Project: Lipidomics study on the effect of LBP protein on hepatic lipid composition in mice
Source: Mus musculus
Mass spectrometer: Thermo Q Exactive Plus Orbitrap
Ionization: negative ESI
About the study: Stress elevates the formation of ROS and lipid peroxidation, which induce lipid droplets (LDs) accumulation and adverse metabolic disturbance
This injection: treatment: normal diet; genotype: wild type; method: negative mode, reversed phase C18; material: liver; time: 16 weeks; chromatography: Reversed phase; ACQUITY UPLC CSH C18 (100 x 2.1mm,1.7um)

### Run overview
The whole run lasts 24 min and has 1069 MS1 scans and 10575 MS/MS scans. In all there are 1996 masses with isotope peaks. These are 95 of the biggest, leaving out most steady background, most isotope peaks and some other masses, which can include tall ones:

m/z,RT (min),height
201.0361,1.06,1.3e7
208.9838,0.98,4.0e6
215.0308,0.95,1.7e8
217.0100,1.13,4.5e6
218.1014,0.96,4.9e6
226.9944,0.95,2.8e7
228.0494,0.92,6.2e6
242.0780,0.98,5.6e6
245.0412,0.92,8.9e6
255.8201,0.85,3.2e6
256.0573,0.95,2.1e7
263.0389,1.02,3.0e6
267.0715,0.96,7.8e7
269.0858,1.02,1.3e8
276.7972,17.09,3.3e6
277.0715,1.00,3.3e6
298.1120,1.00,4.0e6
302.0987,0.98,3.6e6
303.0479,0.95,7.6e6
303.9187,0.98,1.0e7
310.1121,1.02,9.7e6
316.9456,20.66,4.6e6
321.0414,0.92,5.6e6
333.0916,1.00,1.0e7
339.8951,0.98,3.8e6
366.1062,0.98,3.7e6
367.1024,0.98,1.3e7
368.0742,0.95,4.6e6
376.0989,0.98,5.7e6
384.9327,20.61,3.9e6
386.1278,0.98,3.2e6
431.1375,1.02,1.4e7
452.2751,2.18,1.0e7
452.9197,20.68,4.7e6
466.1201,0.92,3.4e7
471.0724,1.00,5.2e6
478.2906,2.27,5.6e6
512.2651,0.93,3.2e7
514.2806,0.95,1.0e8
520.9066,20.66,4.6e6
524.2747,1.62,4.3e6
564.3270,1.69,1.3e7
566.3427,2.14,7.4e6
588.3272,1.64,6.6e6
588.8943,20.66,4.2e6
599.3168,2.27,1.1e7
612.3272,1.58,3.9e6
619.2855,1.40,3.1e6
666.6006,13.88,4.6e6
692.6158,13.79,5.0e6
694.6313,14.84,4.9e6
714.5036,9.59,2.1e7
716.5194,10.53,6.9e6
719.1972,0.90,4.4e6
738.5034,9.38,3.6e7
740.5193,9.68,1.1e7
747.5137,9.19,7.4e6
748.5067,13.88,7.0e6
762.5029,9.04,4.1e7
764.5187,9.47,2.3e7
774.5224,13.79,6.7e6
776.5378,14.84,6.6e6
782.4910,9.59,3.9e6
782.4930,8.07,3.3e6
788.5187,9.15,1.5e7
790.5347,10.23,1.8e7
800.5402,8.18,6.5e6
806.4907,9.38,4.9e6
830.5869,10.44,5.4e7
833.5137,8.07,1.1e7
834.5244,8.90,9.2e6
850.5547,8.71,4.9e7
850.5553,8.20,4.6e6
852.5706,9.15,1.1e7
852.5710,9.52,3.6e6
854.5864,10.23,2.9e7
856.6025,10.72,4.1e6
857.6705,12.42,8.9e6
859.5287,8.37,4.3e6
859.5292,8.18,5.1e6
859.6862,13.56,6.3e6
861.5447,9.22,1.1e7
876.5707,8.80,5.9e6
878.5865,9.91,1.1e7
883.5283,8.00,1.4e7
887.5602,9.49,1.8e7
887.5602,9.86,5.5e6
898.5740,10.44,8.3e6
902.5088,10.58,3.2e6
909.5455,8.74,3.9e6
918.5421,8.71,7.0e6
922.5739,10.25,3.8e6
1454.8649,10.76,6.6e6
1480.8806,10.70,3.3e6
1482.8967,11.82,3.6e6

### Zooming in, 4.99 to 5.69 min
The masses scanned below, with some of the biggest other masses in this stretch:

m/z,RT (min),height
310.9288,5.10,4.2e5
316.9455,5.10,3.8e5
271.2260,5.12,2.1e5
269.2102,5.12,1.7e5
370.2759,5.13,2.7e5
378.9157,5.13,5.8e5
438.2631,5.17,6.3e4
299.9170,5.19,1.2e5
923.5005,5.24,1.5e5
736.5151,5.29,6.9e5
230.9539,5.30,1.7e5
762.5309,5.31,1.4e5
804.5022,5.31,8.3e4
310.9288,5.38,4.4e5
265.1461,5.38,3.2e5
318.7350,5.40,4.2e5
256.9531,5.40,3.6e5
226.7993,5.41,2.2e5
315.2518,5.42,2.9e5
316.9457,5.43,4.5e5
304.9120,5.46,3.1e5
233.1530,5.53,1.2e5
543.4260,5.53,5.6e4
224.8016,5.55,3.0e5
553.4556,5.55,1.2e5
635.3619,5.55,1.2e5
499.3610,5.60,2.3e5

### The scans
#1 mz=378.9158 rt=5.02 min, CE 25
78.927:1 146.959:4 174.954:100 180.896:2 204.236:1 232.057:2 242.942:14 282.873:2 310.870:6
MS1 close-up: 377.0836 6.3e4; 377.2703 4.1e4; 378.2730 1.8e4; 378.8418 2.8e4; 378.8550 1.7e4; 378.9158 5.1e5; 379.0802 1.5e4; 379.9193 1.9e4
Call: Likely inorganic or metal-containing ion. Estimated probability 0.80.

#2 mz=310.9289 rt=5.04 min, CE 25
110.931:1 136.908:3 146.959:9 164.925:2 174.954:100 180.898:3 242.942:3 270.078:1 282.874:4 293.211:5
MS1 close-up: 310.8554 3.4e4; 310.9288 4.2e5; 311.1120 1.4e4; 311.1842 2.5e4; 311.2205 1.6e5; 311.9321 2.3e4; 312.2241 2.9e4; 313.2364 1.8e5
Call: Likely inorganic or metal-containing ion. Estimated probability 0.80.

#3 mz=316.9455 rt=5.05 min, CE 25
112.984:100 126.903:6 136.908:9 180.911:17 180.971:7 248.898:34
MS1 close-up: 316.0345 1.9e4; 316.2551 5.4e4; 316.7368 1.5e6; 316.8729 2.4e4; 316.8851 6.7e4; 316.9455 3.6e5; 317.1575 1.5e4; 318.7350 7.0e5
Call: Likely inorganic or metal-containing ion. Estimated probability 0.80. The spectrum may be mixed.

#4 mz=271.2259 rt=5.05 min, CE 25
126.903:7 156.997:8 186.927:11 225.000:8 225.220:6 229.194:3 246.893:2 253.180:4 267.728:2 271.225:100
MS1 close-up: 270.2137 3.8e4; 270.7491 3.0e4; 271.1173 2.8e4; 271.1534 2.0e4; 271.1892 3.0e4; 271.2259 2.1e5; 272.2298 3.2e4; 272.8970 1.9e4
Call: Ion formula probably C16H31O3-. A better scan would help confirm this.

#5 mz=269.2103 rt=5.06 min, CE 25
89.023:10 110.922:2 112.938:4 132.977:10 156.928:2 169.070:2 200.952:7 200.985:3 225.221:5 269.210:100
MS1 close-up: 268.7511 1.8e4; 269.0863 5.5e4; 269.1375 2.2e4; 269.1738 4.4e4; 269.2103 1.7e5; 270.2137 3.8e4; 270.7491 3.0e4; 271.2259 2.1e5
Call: Ion formula probably C16H29O3-. A better scan would help confirm this.

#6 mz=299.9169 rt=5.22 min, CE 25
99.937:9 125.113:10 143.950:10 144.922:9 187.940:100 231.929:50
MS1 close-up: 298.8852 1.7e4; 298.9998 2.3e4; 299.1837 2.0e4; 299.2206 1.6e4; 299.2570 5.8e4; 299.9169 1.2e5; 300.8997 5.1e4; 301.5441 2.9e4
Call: Likely inorganic or metal-containing ion. Estimated probability 0.80.

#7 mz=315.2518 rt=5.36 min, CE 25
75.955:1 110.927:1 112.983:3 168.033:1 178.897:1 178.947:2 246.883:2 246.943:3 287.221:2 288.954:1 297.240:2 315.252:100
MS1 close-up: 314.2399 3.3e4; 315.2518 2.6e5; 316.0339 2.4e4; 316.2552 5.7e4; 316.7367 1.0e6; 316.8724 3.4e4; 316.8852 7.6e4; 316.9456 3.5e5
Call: Ion formula probably C18H35O4-. A better scan would help confirm this.

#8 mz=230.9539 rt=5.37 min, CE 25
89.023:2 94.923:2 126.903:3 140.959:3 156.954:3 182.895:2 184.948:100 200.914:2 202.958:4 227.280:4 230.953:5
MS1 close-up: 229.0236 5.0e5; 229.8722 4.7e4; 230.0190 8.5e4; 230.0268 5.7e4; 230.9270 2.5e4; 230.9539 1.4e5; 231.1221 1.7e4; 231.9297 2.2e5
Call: Likely inorganic or metal-containing ion. Estimated probability 0.80.

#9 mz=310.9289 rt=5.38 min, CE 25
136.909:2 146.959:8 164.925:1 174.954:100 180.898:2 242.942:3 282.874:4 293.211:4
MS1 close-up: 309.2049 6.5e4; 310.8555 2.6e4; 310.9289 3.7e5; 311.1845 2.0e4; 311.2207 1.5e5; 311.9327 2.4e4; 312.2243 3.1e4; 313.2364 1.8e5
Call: Likely inorganic or metal-containing ion. Estimated probability 0.80.

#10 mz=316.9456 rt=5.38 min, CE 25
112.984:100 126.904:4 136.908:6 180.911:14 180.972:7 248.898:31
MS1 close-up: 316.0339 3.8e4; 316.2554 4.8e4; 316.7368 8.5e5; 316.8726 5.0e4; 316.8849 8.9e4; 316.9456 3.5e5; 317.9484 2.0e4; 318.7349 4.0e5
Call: Likely inorganic or metal-containing ion. Estimated probability 0.80. The spectrum may be mixed.

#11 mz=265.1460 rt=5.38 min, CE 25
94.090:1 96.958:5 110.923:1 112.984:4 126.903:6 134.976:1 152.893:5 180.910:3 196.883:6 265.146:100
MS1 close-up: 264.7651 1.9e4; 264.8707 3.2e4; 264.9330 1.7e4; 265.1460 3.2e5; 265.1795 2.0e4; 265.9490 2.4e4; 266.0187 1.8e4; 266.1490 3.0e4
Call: Likely inorganic or metal-containing ion. Estimated probability 0.80.

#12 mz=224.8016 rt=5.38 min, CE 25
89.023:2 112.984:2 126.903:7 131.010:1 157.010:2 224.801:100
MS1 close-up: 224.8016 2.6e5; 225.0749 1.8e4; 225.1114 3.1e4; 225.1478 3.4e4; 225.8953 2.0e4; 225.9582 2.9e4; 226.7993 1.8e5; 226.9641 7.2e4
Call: Likely inorganic or metal-containing ion. A better scan would help confirm this. Estimated probability 0.78.

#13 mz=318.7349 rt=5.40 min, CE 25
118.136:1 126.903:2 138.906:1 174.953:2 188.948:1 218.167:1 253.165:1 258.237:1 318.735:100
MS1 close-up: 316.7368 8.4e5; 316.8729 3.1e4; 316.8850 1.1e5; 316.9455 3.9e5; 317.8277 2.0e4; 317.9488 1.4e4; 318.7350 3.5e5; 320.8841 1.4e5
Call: Likely inorganic or metal-containing ion. Estimated probability 0.80.

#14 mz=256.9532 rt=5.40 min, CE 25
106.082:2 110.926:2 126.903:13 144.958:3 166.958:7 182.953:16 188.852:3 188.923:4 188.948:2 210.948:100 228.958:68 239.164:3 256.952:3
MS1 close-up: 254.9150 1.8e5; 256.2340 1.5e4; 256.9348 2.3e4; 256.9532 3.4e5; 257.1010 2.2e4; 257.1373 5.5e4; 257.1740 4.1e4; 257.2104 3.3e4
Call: Likely inorganic or metal-containing ion. Estimated probability 0.80.

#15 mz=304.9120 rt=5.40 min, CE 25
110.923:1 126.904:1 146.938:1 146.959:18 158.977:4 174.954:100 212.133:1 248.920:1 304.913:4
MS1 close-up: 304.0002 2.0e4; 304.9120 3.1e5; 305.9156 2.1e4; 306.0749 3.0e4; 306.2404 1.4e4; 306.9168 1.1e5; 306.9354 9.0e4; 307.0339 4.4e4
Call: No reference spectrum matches. Formula candidates: C4H4ClN2O8P2- 0.14.

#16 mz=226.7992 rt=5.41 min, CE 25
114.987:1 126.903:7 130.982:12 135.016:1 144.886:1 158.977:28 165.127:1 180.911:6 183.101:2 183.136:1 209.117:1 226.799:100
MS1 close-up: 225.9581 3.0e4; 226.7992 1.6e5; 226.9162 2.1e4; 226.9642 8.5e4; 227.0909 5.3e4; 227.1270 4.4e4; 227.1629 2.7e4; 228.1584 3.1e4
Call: Likely inorganic or metal-containing ion. Estimated probability 0.80. The spectrum may be mixed.

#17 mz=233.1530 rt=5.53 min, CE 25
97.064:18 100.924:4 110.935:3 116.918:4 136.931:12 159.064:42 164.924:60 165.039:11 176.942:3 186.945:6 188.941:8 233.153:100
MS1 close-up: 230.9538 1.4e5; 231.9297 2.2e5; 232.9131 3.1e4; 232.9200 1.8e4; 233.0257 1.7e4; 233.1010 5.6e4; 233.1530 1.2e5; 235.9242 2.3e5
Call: Ion formula probably C15H21O2-. This ion alone may not settle the call. The spectrum may be mixed.

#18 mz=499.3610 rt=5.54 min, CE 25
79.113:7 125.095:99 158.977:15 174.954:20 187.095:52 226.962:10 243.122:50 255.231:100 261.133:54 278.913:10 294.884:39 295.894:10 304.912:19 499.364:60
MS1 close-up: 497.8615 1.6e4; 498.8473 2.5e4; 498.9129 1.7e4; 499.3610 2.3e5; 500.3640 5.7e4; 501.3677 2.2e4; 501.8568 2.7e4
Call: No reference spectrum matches. Formula candidates: C22H52N4O6P- 0.39.

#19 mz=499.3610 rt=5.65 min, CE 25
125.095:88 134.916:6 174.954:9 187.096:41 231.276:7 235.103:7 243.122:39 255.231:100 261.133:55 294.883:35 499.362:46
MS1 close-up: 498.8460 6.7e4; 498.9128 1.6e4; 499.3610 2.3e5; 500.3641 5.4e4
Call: Composition C28H51O7-; not identified further. Estimated probability 1.00. Likely class: Glycerolipids.
Assigned peaks: 187.096: C9H15O4- | 243.122: C12H19O5- | 255.231: C16H31O2- | 261.133: C12H21O6- | 499.362: precursor

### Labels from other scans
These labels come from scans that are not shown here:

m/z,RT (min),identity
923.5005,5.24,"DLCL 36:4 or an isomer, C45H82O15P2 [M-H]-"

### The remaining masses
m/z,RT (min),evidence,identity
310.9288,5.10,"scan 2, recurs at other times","probably an inorganic or metal-containing ion (perhaps background, or a peak's tail)"
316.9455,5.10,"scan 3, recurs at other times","probably an inorganic or metal-containing ion (perhaps background, or a peak's tail)"
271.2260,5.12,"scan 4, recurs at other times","tentatively C16H31O3- (perhaps background, or a peak's tail)"
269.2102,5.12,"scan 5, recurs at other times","tentatively C16H29O3- (perhaps background, or a peak's tail)"
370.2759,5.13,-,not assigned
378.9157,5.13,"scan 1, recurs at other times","probably an inorganic or metal-containing ion (perhaps background, or a peak's tail)"
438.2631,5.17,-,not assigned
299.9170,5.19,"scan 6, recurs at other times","probably an inorganic or metal-containing ion (perhaps background, or a peak's tail)"
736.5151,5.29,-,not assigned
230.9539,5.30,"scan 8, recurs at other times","probably an inorganic or metal-containing ion (perhaps background, or a peak's tail)"
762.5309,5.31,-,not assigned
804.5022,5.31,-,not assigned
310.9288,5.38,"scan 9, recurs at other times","probably an inorganic or metal-containing ion (perhaps background, or a peak's tail)"
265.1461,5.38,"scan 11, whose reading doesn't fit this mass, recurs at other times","not assigned (perhaps background, or a peak's tail)"
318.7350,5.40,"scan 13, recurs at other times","probably an inorganic or metal-containing ion (perhaps background, or a peak's tail)"
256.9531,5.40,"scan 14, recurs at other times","probably an inorganic or metal-containing ion (perhaps background, or a peak's tail)"
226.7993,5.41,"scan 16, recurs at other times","probably an inorganic or metal-containing ion (perhaps background, or a peak's tail)"
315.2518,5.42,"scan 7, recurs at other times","tentatively C18H35O4- (perhaps background, or a peak's tail)"
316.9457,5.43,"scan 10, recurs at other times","probably an inorganic or metal-containing ion (perhaps background, or a peak's tail)"
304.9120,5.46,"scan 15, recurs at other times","not assigned (perhaps background, or a peak's tail)"
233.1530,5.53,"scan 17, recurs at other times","tentatively C15H21O2- (the spectrum may be mixed) (perhaps background, or a peak's tail)"
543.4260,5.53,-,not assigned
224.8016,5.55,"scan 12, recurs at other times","probably an inorganic or metal-containing ion (perhaps background, or a peak's tail)"
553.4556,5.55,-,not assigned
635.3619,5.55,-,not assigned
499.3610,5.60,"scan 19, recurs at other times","C28H51O7- (perhaps background, or a peak's tail)"